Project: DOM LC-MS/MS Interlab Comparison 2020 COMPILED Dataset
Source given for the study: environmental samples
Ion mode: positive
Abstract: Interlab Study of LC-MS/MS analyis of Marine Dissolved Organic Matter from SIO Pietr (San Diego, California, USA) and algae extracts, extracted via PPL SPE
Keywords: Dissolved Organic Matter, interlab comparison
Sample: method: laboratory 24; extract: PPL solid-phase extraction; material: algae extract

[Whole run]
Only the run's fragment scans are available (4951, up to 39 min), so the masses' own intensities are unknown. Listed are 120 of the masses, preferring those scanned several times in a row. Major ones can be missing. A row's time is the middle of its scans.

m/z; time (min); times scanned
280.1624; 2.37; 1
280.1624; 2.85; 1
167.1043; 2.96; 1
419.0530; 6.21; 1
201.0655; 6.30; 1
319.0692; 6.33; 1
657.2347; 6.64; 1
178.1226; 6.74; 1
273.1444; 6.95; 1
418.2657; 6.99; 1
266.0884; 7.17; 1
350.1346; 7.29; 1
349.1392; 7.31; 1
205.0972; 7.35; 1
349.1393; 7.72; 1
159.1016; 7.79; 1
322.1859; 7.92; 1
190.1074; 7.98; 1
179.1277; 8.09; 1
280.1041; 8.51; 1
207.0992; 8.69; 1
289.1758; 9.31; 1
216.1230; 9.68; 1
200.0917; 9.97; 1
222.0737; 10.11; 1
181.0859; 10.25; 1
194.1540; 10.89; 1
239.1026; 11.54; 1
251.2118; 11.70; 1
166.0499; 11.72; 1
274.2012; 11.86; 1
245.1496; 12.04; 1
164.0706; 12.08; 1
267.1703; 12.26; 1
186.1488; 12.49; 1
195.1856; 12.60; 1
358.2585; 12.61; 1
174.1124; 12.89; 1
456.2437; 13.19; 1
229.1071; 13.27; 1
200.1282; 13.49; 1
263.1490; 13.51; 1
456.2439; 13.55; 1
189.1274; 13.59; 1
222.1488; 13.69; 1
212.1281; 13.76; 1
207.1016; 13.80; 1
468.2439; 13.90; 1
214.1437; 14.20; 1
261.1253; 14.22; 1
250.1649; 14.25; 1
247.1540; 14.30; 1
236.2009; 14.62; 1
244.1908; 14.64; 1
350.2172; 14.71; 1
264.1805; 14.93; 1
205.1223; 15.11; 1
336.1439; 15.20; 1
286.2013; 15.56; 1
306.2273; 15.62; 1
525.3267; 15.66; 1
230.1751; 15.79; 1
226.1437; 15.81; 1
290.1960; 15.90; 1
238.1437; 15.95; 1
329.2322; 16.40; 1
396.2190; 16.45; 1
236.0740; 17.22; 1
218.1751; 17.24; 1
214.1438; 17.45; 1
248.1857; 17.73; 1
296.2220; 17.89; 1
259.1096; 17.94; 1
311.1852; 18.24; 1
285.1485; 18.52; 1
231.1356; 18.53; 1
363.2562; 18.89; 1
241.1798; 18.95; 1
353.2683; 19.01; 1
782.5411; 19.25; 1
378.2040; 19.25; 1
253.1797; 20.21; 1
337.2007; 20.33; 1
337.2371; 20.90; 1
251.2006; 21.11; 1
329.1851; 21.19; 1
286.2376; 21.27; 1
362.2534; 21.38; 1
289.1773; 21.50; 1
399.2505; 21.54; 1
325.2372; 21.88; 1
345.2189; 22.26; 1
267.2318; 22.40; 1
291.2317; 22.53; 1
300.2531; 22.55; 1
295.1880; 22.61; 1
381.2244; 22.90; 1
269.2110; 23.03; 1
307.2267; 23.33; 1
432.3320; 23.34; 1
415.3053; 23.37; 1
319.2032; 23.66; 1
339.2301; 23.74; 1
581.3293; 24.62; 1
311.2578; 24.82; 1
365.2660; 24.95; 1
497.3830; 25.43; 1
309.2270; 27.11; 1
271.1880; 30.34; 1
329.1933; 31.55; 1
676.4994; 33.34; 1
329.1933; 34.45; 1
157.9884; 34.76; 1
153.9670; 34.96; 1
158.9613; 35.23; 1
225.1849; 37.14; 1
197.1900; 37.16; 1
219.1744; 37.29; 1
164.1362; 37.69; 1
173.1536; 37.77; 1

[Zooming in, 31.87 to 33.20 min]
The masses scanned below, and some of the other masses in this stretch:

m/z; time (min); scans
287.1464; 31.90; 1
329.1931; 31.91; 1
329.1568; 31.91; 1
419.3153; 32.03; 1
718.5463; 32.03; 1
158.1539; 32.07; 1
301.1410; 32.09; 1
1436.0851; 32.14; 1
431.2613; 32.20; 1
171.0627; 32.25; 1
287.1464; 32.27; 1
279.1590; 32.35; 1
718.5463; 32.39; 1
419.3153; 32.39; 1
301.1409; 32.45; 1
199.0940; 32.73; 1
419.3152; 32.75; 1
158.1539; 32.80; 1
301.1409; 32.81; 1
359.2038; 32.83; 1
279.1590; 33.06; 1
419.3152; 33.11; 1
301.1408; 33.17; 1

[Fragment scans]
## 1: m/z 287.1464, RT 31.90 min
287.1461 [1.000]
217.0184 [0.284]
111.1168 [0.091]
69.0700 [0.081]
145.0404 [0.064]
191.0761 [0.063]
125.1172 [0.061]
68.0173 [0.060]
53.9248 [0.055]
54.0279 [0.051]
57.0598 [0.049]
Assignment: By mass alone: 111.1168 C8H15+, 69.0700 C5H9+.

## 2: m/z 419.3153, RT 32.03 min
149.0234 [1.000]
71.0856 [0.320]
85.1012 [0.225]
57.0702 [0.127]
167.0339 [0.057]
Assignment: Formula candidates: C26H43O4+ 0.83. If right, neutral C26H42O4, [M+H]+. Assuming C26H43O4+: fragments: 167.0339 C8H7O4+, 149.0234 C8H5O3+, 85.1012 C6H13+, 71.0856 C5H11+, 57.0702 C4H9+.

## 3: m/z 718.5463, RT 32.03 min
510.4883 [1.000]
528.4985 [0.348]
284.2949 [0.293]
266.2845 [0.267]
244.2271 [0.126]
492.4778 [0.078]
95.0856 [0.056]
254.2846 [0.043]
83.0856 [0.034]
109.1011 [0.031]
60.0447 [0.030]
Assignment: Likely formula C39H75NO10 ([M+H]+, ion C39H76NO10+). (p = 0.93). Class: Sphingolipids.
Possible structures for C39H75NO10 [M+H]+ (probability):
  CCCCCCCCCCCCCCCC(O)C(COC1OC(C(=O)OC)C(O)C(O)C1O)NC(=O)C(O)CCCCCCCCCCCC 0.16
  other 0.84
Peaks:
  528.4985 C32H66NO4+
  510.4883 C32H64NO3+
  492.4778 C32H62NO2+
  284.2949 C18H38NO+
  266.2845 C18H36N+
  254.2846 C17H36N+
  244.2271 C14H30NO2+
  95.0856 C7H11+

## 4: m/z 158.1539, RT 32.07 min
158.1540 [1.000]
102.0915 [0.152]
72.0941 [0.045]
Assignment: Likely formula C9H19NO ([M+H]+, ion C9H20NO+). A better scan would help confirm this. (p = 0.85).
Peaks:
  158.1540 C9H20NO+ (precursor)
  102.0915 C5H12NO+ loss of C4H8

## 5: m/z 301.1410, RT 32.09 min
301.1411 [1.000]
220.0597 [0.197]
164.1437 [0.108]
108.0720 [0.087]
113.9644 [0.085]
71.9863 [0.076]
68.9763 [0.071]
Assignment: Ion formula C16H22NaO4+; adduct and structure open. Another ion of the same compound would help confirm this.

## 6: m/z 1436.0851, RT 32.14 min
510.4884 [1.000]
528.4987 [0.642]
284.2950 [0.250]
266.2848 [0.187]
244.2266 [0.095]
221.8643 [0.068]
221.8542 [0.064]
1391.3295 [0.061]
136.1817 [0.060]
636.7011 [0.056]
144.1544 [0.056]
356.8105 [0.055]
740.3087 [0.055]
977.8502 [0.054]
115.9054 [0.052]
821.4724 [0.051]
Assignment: Tentatively CCCCCCCCCCCCCCCC(O)C(COC1OC(C(=O)O)C(O)C(O)C1O)NC(=O)C(O)CCCCCCCCCCCCC or a related isomer (C39H75NO10, [2M+H]+). (p = 0.51). Class: Sphingolipids. Another ion of the same compound would help confirm this.
Peaks:
  977.8502 C59H113N2O8+
  510.4884 C32H64NO3+
  284.2950 C18H38NO+
  266.2848 C18H36N+
  244.2266 C14H30NO2+

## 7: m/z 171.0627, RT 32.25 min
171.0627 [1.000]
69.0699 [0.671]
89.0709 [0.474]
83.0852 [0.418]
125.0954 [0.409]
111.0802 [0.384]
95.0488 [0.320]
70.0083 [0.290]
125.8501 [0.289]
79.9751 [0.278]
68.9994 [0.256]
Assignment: Ion formula probably C6H12NaO4+. The call may need more than this one scan.

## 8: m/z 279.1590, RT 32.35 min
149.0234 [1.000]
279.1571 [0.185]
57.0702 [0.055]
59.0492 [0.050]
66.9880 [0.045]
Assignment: Tentatively Diisobutyl phthalate, CC(C)COC(=O)c1ccccc1C(=O)OCC(C)C or a related isomer (C16H22O4, [M+H]+). (p = 0.53). Class: Benzene and substituted derivatives.
Peaks:
  279.1571 C16H23O4+ (precursor)
  149.0234 C8H5O3+
  59.0492 C3H7O+
  57.0702 C4H9+

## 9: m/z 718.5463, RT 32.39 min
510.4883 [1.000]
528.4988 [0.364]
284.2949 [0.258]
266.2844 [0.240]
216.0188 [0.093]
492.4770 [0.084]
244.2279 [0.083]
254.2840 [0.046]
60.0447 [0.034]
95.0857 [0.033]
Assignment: Likely formula C39H75NO10 ([M+H]+, ion C39H76NO10+). (p = 0.93). Class: Sphingolipids.
Possible structures for C39H75NO10 [M+H]+ (probability):
  CCCCCCCCCCCCCCCC(O)C(COC1OC(C(=O)OC)C(O)C(O)C1O)NC(=O)C(O)CCCCCCCCCCCC 0.16
  other 0.84
Peaks:
  528.4988 C32H66NO4+
  510.4883 C32H64NO3+
  492.4770 C32H62NO2+
  284.2949 C18H38NO+
  266.2844 C18H36N+
  254.2840 C17H36N+
  244.2279 C14H30NO2+

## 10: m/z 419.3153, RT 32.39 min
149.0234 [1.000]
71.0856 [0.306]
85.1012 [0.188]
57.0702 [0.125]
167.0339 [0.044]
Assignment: Formula candidates: C26H43O4+ 0.89. Assuming C26H43O4+: peaks explained: 167.0339 C8H7O4+, 149.0234 C8H5O3+, 85.1012 C6H13+, 71.0856 C5H11+, 57.0702 C4H9+.

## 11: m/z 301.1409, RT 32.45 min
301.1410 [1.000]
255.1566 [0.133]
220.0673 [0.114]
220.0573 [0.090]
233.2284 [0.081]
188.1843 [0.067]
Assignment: Ion formula C16H22NaO4+; adduct and structure open. Another ion of the same compound would help confirm this.

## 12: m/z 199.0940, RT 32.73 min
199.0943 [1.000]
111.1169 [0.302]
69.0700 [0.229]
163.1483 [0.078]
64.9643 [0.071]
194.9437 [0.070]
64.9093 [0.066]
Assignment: By mass alone: 69.0700 C5H9+.

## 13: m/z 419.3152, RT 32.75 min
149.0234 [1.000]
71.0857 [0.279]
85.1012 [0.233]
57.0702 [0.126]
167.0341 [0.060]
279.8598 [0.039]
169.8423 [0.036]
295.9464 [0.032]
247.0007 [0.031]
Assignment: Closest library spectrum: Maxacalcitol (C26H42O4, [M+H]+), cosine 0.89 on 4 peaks; too weak to name it. Formula candidates: C26H43O4+ 0.88. Assuming C26H43O4+: assigned ions: 167.0341 C8H7O4+, 149.0234 C8H5O3+, 85.1012 C6H13+, 71.0857 C5H11+, 57.0702 C4H9+.

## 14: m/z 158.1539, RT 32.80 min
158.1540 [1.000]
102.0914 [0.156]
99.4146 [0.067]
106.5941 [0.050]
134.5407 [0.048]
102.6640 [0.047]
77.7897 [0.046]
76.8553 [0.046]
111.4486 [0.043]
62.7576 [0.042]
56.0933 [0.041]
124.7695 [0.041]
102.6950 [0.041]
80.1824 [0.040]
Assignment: Ion formula C9H20NO+; adduct and structure open. A better scan would help confirm this.

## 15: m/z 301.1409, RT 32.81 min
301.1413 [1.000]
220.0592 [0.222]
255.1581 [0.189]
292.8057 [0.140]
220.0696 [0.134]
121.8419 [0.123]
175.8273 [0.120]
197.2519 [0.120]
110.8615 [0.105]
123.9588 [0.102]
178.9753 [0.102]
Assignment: Ion formula C16H22NaO4+; adduct and structure open. Another ion of the same compound would help confirm this.

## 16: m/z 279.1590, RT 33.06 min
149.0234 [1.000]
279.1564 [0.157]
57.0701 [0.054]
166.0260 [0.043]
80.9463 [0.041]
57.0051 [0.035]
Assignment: Formula candidates: C16H23O4+ 0.77. If right, neutral C16H22O4, [M+H]+. Assuming C16H23O4+: assigned ions: 149.0234 C8H5O3+, 57.0701 C4H9+.

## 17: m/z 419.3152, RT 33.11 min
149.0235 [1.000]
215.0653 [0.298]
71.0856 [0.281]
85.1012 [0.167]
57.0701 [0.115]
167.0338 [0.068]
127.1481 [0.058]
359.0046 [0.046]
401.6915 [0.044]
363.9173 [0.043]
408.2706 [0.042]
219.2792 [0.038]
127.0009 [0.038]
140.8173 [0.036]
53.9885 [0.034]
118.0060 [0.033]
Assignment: Formula candidates: C26H43O4+ 0.73. If right, neutral C26H42O4, [M+H]+. Assuming C26H43O4+: fragment formulas: 167.0338 C8H7O4+, 149.0235 C8H5O3+, 127.1481 C9H19+, 85.1012 C6H13+, 71.0856 C5H11+, 57.0701 C4H9+.

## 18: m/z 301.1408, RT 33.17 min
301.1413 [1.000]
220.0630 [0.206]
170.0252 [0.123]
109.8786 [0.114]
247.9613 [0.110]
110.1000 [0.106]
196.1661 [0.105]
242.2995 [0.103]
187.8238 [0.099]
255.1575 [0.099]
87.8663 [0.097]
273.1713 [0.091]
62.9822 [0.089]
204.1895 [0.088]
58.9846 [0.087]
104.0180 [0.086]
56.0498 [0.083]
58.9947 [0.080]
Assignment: Ion formula C16H22NaO4+; adduct and structure open. Another ion of the same compound would help confirm this.

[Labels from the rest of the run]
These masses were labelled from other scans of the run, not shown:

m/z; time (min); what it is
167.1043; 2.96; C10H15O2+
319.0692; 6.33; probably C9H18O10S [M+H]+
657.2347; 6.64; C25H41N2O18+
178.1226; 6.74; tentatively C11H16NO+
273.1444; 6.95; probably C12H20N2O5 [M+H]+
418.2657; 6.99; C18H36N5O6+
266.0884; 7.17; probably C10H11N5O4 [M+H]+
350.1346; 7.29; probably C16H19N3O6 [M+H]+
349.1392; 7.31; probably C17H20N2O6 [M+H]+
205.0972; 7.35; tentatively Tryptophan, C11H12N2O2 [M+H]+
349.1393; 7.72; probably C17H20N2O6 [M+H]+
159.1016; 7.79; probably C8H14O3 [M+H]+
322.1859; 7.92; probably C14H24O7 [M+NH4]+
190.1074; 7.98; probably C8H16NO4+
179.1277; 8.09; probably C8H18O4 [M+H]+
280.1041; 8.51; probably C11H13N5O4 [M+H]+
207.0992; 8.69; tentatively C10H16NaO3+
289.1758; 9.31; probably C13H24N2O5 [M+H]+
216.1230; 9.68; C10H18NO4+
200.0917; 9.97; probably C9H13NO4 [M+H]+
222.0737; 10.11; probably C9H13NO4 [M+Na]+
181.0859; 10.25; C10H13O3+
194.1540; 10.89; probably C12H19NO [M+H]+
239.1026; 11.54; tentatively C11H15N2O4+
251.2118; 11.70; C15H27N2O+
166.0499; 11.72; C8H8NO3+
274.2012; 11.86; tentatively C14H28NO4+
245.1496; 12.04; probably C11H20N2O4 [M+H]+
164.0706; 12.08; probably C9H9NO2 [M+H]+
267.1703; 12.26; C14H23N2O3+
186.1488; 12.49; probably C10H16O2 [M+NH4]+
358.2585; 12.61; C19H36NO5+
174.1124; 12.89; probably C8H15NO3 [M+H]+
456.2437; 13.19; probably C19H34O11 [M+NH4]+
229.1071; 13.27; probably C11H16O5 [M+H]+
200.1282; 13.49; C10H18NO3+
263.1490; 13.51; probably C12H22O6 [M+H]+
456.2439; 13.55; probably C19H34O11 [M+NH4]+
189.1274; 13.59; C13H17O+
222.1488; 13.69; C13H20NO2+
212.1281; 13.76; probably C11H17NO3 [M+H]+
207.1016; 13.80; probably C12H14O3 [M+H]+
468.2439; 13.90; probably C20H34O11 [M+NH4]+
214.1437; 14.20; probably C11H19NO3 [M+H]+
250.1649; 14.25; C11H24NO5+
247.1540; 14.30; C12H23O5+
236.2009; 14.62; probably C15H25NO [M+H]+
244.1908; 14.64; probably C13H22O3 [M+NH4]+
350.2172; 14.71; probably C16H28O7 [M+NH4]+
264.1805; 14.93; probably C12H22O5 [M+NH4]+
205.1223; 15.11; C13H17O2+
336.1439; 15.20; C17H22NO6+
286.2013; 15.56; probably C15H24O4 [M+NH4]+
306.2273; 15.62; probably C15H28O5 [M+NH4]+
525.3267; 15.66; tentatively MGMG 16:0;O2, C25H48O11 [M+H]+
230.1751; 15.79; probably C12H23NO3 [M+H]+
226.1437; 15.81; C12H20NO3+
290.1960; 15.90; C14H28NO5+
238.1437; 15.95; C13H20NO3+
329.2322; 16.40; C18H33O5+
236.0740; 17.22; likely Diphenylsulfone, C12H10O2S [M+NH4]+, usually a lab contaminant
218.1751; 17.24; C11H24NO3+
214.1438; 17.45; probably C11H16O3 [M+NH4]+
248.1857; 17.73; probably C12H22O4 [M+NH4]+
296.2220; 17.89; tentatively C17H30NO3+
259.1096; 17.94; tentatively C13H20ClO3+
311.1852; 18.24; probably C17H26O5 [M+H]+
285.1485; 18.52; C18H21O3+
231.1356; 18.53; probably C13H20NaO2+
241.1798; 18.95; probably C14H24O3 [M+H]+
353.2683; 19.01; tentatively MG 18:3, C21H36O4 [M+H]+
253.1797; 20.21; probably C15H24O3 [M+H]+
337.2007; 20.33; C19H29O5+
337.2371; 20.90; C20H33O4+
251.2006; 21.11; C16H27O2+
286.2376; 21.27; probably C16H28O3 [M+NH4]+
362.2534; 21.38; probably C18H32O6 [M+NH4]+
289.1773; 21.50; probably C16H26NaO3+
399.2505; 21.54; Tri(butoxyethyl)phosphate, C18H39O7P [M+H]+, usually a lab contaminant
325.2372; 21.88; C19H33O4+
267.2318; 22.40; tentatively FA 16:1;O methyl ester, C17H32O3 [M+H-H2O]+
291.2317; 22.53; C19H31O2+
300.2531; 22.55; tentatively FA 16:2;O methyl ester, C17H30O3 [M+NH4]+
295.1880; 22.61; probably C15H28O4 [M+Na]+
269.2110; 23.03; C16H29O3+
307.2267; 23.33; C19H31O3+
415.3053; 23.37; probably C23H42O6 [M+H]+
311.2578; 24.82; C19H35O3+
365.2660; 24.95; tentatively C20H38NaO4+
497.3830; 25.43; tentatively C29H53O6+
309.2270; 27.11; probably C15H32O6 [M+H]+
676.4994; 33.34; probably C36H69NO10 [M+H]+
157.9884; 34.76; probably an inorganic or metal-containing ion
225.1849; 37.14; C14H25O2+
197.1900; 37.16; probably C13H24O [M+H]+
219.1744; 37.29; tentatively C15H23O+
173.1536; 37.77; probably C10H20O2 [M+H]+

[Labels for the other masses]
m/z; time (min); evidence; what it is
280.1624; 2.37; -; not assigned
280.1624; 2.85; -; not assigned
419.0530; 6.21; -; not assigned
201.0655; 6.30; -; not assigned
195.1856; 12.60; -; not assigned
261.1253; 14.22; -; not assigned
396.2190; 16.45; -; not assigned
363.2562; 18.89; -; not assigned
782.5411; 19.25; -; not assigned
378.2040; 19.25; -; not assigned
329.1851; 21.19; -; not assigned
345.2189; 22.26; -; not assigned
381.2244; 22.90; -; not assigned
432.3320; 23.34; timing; probably [M+NH4]+ of the molecule that gives 415.3053 (C23H42O6)
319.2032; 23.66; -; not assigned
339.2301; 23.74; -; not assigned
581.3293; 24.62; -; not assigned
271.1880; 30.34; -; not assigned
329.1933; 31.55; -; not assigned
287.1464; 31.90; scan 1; not assigned
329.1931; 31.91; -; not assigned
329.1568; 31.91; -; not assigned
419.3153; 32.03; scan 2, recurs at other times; not assigned (perhaps background, or a peak's tail)
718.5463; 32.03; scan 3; probably C39H75NO10 [M+H]+
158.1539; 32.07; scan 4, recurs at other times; probably C9H19NO [M+H]+ (perhaps background, or a peak's tail)
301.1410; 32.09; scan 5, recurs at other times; probably C16H22NaO4+ (perhaps background, or a peak's tail)
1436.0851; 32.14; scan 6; tentatively CCCCCCCCCCCCCCCC(O)C(COC1OC(C(=O)O)C(O)C(O)C1O)NC(=O)C(O)CCCCCCCCCCCCC or an isomer, C39H75NO10 [2M+H]+
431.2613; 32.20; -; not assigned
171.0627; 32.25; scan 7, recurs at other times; tentatively C6H12NaO4+ (perhaps background, or a peak's tail)
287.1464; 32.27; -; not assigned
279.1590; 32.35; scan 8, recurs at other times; tentatively Diisobutyl phthalate or an isomer, C16H22O4 [M+H]+, usually a lab contaminant (perhaps background, or a peak's tail)
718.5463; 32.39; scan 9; probably C39H75NO10 [M+H]+
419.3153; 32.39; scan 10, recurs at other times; not assigned (perhaps background, or a peak's tail)
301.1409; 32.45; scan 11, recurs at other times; probably C16H22NaO4+ (perhaps background, or a peak's tail)
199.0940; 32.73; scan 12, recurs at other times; not assigned (perhaps background, or a peak's tail)
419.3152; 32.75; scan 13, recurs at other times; not assigned (perhaps background, or a peak's tail)
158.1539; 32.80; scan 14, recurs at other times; probably C9H20NO+ (perhaps background, or a peak's tail)
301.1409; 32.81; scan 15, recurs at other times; probably C16H22NaO4+ (perhaps background, or a peak's tail)
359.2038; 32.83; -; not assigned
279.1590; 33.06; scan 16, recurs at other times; not assigned (perhaps background, or a peak's tail)
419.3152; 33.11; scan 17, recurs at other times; not assigned (perhaps background, or a peak's tail)
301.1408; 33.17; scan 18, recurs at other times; probably C16H22NaO4+ (perhaps background, or a peak's tail)
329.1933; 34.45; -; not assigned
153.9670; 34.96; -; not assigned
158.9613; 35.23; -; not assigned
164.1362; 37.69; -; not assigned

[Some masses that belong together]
- At 23.37 min, 2 masses probably come from one molecule, C23H42O6: 415.3053 [M+H]+ and 432.3320 [M+NH4]+.